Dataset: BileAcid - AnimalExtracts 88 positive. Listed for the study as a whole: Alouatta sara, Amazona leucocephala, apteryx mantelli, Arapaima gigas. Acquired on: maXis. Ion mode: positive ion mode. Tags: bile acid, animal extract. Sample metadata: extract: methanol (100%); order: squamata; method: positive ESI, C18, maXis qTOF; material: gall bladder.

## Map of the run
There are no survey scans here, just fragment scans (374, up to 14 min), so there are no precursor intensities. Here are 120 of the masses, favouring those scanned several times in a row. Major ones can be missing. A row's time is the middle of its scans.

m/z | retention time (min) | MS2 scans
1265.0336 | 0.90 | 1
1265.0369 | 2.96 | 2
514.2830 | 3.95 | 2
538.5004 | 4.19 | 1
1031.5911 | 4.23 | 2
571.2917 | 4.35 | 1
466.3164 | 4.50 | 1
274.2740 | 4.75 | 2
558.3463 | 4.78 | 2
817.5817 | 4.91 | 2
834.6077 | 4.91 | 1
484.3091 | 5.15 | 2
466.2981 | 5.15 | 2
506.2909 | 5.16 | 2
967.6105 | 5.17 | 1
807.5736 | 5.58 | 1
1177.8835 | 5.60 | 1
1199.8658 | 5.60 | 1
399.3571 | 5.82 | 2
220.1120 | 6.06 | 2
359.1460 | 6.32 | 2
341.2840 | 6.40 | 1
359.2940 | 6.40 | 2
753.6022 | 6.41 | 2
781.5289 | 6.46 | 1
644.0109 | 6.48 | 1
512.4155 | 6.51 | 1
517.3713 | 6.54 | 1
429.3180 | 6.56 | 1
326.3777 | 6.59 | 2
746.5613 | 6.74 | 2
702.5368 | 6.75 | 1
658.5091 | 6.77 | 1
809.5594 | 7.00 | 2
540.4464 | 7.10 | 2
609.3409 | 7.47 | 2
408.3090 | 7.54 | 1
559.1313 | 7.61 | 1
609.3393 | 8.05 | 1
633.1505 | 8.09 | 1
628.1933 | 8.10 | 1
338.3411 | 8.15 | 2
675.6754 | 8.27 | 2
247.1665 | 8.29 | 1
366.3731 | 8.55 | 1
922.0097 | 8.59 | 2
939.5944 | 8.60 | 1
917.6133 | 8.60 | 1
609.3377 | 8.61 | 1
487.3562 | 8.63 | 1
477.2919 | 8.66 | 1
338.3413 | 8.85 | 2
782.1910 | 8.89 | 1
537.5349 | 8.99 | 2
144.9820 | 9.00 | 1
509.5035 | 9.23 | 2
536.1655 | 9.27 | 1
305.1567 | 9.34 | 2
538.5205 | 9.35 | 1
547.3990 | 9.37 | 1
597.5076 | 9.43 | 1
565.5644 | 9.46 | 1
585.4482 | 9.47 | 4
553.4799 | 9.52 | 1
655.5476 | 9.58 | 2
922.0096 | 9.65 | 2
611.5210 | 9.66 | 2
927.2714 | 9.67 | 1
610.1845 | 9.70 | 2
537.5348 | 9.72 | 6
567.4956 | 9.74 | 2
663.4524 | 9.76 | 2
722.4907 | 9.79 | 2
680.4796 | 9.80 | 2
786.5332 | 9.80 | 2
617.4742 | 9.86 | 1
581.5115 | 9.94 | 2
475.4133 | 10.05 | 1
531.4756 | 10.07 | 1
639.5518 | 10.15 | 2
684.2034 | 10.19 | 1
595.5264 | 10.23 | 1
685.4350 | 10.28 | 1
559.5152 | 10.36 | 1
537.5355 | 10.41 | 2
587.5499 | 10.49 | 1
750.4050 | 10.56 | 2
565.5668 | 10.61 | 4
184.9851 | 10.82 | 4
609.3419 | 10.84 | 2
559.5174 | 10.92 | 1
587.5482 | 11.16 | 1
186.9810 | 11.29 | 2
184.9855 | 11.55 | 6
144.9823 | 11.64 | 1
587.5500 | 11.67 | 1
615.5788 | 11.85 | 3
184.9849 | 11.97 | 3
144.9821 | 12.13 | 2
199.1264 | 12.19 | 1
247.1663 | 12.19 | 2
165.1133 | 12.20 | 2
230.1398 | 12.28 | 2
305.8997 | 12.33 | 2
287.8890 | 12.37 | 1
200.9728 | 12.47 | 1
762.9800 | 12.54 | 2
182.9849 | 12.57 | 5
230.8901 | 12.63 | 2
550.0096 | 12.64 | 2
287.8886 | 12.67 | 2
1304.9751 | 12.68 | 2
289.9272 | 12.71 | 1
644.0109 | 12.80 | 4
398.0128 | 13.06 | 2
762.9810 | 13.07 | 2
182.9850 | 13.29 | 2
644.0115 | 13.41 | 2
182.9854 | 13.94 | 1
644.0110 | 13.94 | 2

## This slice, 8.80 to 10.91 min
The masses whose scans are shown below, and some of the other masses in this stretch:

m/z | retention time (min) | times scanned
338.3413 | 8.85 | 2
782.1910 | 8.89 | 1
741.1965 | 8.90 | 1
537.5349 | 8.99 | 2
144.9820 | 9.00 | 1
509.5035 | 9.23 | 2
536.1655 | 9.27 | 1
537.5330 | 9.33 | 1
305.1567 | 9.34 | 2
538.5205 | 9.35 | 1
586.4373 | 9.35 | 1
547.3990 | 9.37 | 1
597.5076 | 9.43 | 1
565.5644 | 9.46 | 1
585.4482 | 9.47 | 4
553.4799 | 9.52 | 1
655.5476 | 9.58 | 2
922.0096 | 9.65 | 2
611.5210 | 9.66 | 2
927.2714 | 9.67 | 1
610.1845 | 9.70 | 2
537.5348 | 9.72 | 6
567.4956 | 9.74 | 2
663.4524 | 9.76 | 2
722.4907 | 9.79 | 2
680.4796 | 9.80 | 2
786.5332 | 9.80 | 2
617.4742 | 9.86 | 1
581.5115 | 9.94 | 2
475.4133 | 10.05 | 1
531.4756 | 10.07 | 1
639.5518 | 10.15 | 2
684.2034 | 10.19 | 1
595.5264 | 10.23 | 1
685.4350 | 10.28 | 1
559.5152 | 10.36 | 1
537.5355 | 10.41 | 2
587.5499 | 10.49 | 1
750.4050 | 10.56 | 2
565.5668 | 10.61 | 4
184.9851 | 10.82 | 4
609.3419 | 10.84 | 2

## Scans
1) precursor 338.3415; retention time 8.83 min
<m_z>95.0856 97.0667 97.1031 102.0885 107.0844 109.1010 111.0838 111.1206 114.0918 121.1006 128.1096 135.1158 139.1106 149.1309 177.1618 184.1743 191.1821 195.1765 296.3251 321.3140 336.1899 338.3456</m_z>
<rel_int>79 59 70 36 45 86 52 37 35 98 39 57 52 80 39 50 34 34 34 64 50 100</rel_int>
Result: Mass differences fit NH3 to 321.3140. Small ions: 121.1006 C9H13+, 114.0918 C6H12NO+, 109.1010 C8H13+, 95.0856 C7H11+.

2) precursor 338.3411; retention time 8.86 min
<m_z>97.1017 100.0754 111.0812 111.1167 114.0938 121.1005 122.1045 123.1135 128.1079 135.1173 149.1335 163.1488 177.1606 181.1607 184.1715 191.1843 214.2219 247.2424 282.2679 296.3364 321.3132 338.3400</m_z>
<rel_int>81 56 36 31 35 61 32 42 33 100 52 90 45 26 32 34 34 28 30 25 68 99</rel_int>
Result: Tentatively the lipid FA 22:1 amide (C22H43NO, [M+H]+).

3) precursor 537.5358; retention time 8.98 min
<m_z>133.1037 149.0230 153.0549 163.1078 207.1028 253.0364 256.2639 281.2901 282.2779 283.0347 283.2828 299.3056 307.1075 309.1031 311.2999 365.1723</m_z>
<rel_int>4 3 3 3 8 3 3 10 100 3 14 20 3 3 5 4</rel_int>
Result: The ion is C34H69N2O2+. This scan alone may not settle the call.

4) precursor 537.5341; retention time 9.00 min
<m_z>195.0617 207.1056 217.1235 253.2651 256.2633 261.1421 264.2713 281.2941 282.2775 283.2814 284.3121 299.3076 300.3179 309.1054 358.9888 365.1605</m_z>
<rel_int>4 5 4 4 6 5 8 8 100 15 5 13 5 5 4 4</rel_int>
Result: Best ion formula, uncertain: C34H69N2O2+. This scan alone may not settle the call.

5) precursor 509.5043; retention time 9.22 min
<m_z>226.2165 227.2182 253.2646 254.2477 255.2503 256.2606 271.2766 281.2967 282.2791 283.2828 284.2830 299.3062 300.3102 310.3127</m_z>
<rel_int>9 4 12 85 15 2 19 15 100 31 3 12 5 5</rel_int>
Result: [M+H]+ of C32H64N2O2; a weak lead is N-[2-(tetradecanoylamino)ethyl]hexadecanamide, CCCCCCCCCCCCCCCC(=O)NCCNC(=O)CCCCCCCCCCCCC or something close to it. (p = 0.50). Likely class: Fatty Acyls.
Peaks: m/z 299.3062 C18H39N2O+; m/z 282.2791 C18H36NO+; m/z 254.2477 C16H32NO+; m/z 253.2646 C16H33N2+; m/z 226.2165 C14H28NO+

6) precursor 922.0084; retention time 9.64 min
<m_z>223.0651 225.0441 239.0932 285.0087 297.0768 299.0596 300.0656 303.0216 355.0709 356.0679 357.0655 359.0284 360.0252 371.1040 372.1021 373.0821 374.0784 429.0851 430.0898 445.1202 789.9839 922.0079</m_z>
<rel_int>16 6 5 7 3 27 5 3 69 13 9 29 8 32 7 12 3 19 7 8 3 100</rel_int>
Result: Likely siloxane background ion. (p = 0.95)

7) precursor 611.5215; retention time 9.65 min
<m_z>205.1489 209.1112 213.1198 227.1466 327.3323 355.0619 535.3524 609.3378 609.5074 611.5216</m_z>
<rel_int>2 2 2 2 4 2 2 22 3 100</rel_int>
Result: Likely siloxane background ion. This scan alone may not settle the call. (p = 0.93)

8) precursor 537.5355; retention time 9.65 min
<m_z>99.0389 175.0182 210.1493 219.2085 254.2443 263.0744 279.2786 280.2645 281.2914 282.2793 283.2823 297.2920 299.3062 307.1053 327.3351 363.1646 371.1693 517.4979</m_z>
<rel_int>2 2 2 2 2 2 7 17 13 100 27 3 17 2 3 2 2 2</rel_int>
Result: [M+H]+ of C34H68N2O2; a weak lead is N-[2-(hexadecanoylamino)ethyl]hexadecanamide, CCCCCCCCCCCCCCCC(=O)NCCNC(=O)CCCCCCCCCCCCCCC or something close to it. This scan alone may not settle the call. (p = 0.60).
Peaks: m/z 299.3062 C18H39N2O+; m/z 282.2793 C18H36NO+; m/z 279.2786 C18H35N2+

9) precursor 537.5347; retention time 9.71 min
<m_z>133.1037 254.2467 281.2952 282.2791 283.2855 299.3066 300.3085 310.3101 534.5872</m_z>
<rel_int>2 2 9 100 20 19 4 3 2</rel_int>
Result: [M+H]+ of C34H68N2O2; a weak lead is N-[2-(hexadecanoylamino)ethyl]hexadecanamide, CCCCCCCCCCCCCCCC(=O)NCCNC(=O)CCCCCCCCCCCCCCC or something close to it. (p = 0.51). Likely class: Fatty Acyls.
Peaks: m/z 299.3066 C18H39N2O+; m/z 282.2791 C18H36NO+; m/z 281.2952 C18H37N2+

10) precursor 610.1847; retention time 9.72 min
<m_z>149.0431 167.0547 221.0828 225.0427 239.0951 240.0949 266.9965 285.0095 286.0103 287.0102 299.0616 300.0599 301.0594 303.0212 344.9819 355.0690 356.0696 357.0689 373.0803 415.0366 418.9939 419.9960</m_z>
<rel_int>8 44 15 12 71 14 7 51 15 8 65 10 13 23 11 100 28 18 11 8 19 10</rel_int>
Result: Likely siloxane background ion. This scan alone may not settle the call. (p = 0.93)

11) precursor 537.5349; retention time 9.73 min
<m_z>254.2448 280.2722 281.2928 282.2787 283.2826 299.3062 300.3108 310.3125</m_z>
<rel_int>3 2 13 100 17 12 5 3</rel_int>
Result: [M+H]+ of C34H68N2O2; a weak lead is N-[2-(hexadecanoylamino)ethyl]hexadecanamide, CCCCCCCCCCCCCCCC(=O)NCCNC(=O)CCCCCCCCCCCCCCC or something close to it. (p = 0.58). Likely class: Fatty Acyls. This scan alone may not settle the call.
Peaks: m/z 299.3062 C18H39N2O+; m/z 282.2787 C18H36NO+

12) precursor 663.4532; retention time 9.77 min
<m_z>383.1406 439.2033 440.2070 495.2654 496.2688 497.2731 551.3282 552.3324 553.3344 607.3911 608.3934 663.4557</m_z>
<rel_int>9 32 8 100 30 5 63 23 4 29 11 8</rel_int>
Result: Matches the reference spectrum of Tris(2,4-di-tert-butylphenyl)phosphate. Formula C42H63O4P, ion [M+H]+, structure CC(C)(C)c1ccc(OP(=O)(Oc2ccc(C(C)(C)C)cc2C(C)(C)C)Oc2ccc(C(C)(C)C)cc2C(C)(C)C)c(C(C)(C)C)c1. Belongs to Organic phosphoric acids and derivatives.
Peaks: m/z 663.4557 C42H64O4P+ precursor; m/z 607.3911 C38H56O4P+ (loss of C4H8); m/z 551.3282 C34H48O4P+ (loss of C8H16); m/z 495.2654 C30H40O4P+ (loss of C12H24); m/z 439.2033 C26H32O4P+; m/z 383.1406 C22H24O4P+

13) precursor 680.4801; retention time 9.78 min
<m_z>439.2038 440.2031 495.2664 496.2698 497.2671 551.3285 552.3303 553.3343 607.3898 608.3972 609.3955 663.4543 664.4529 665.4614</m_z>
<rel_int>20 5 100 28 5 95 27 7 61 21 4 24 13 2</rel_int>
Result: Elutes with scan 12, and together they fit one molecule, C42H63O4P, as [M+H]+ there and [M+NH4]+ here. Likely Tris(2,4-di-tert-butylphenyl)phosphate, CC(C)(C)c1ccc(OP(=O)(Oc2ccc(C(C)(C)C)cc2C(C)(C)C)Oc2ccc(C(C)(C)C)cc2C(C)(C)C)c(C(C)(C)C)c1 (C42H63O4P, [M+NH4]+). (p = 0.80). Likely class: Organic phosphoric acids and derivatives.
Candidates for C42H63O4P [M+NH4]+, with the chance of each: Tris(2,4-di-tert-butylphenyl)phosphate, CC(C)(C)c1ccc(OP(=O)(Oc2ccc(C(C)(C)C)cc2C(C)(C)C)Oc2ccc(C(C)(C)C)cc2C(C)(C)C)c(C(C)(C)C)c1: 0.80; something else: 0.20
Peaks: m/z 663.4543 C42H64O4P+ (loss of NH3); m/z 608.3972 C38H57O4P+•; m/z 607.3898 C38H56O4P+ (loss of C4H11N); m/z 551.3285 C34H48O4P+ (loss of C8H19N); m/z 495.2664 C30H40O4P+ (loss of C12H27N); m/z 439.2038 C26H32O4P+

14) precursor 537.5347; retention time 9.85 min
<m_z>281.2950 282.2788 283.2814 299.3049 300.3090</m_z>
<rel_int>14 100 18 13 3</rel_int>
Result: [M+H]+ of C34H68N2O2; a weak lead is N-[2-(hexadecanoylamino)ethyl]hexadecanamide, CCCCCCCCCCCCCCCC(=O)NCCNC(=O)CCCCCCCCCCCCCCC or something close to it. (p = 0.52). Likely class: Fatty Acyls.
Peaks: m/z 299.3049 C18H39N2O+; m/z 282.2788 C18H36NO+; m/z 281.2950 C18H37N2+

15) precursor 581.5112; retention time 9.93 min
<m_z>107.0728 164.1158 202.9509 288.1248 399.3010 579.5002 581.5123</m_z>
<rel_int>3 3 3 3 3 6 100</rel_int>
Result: Best ion formula, uncertain: C34H70NaO5+. Another ion of the same compound would help confirm this.

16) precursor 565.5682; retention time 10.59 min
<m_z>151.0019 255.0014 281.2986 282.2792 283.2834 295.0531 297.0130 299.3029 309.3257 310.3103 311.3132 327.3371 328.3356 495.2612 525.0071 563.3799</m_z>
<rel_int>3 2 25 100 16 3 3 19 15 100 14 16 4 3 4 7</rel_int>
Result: Best ion formula, uncertain: C36H73N2O2+. The call may need more than this one scan. (p = 0.71).
Candidates for C36H72N2O2 [M+H]+, with the chance of each: N-[2-(hexadecanoylamino)ethyl]octadecanamide, CCCCCCCCCCCCCCCCCC(=O)NCCNC(=O)CCCCCCCCCCCCCCC: 0.10; CCCCCCCCCCCCCCCC(=O)NCCN(CC)C(=O)CCCCCCCCCCCCCCC (in silico): 0.04; something else: 0.86
Peaks: m/z 327.3371 C20H43N2O+; m/z 310.3103 C20H40NO+; m/z 309.3257 C20H41N2+; m/z 282.2792 C18H36NO+

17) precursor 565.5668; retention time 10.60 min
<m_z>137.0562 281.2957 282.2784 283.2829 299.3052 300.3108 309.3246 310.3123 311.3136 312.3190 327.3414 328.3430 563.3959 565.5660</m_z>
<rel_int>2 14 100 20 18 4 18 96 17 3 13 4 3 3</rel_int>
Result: Best ion formula, uncertain: C36H73N2O2+. The call may need more than this one scan.

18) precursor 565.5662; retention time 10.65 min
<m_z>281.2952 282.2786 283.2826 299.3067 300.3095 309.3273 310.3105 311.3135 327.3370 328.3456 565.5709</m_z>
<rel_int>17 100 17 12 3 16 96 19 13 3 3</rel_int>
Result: Likely N-[2-(hexadecanoylamino)ethyl]octadecanamide, CCCCCCCCCCCCCCCCCC(=O)NCCNC(=O)CCCCCCCCCCCCCCC or a close isomer (C36H72N2O2, [M+H]+). (p = 0.73). Likely class: Fatty Acyls.
Peaks: m/z 565.5709 C36H73N2O2+ precursor; m/z 327.3370 C20H43N2O+; m/z 310.3105 C20H40NO+; m/z 309.3273 C20H41N2+; m/z 282.2786 C18H36NO+; m/z 281.2952 C18H37N2+

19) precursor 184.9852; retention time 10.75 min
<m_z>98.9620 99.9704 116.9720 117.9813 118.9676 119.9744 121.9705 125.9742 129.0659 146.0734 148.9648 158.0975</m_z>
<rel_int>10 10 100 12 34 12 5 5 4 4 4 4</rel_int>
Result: Likely inorganic or metal-containing ion. (p = 0.80)

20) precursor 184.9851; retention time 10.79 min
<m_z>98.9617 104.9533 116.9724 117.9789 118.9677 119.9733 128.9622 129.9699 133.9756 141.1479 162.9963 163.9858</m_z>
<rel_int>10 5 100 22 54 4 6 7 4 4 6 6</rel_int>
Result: Likely inorganic or metal-containing ion. (p = 0.80)

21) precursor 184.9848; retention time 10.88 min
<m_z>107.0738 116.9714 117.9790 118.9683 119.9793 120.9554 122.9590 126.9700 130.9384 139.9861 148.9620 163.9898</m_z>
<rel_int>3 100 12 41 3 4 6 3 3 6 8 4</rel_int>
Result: Likely inorganic or metal-containing ion. (p = 0.80)

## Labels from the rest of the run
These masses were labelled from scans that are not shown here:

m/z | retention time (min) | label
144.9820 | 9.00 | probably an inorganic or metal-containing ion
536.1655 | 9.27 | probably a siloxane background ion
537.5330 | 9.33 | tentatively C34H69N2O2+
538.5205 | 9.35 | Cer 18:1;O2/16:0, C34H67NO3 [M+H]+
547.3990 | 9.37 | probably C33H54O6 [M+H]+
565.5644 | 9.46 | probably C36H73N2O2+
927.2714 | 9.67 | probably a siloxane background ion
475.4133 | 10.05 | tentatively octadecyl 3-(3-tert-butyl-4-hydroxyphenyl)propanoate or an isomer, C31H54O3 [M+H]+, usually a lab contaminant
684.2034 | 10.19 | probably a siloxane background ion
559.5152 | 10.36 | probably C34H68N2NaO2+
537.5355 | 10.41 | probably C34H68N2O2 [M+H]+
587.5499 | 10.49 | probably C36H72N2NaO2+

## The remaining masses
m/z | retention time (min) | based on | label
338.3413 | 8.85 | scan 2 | tentatively FA 22:1 amide, C22H43NO [M+H]+, usually a lab contaminant
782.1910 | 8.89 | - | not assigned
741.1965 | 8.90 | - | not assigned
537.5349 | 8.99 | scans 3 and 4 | probably C34H69N2O2+
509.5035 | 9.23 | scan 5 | tentatively N-[2-(tetradecanoylamino)ethyl]hexadecanamide or an isomer, C32H64N2O2 [M+H]+, usually a lab contaminant
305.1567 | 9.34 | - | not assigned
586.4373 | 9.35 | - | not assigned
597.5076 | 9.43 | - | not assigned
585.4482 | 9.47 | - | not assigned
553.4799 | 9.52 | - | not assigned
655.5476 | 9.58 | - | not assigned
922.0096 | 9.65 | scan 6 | probably a siloxane background ion
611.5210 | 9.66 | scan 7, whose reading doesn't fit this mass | not assigned
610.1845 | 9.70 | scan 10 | probably a siloxane background ion
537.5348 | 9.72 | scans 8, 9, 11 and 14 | tentatively N-[2-(hexadecanoylamino)ethyl]hexadecanamide or an isomer, C34H68N2O2 [M+H]+, usually a lab contaminant
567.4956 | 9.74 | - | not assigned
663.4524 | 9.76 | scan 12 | putatively Tris(2,4-di-tert-butylphenyl)phosphate, C42H63O4P [M+H]+, usually a lab contaminant
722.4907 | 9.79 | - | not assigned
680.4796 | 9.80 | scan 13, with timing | probably [M+NH4]+ of the molecule that gives 663.4524 (putatively Tris(2,4-di-tert-butylphenyl)phosphate), usually a lab contaminant
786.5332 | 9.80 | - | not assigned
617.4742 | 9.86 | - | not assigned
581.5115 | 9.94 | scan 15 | tentatively C34H70NaO5+
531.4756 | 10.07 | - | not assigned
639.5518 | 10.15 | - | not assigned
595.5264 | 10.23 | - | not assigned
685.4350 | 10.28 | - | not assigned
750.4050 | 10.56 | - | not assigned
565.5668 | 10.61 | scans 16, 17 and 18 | likely N-[2-(hexadecanoylamino)ethyl]octadecanamide or an isomer, C36H72N2O2 [M+H]+, usually a lab contaminant
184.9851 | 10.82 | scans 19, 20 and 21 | probably an inorganic or metal-containing ion
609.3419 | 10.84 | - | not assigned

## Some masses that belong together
- At 9.76 min, 2 masses probably come from one molecule, putatively Tris(2,4-di-tert-butylphenyl)phosphate (C42H63O4P), usually a lab contaminant: 663.4524 [M+H]+ and 680.4796 [M+NH4]+.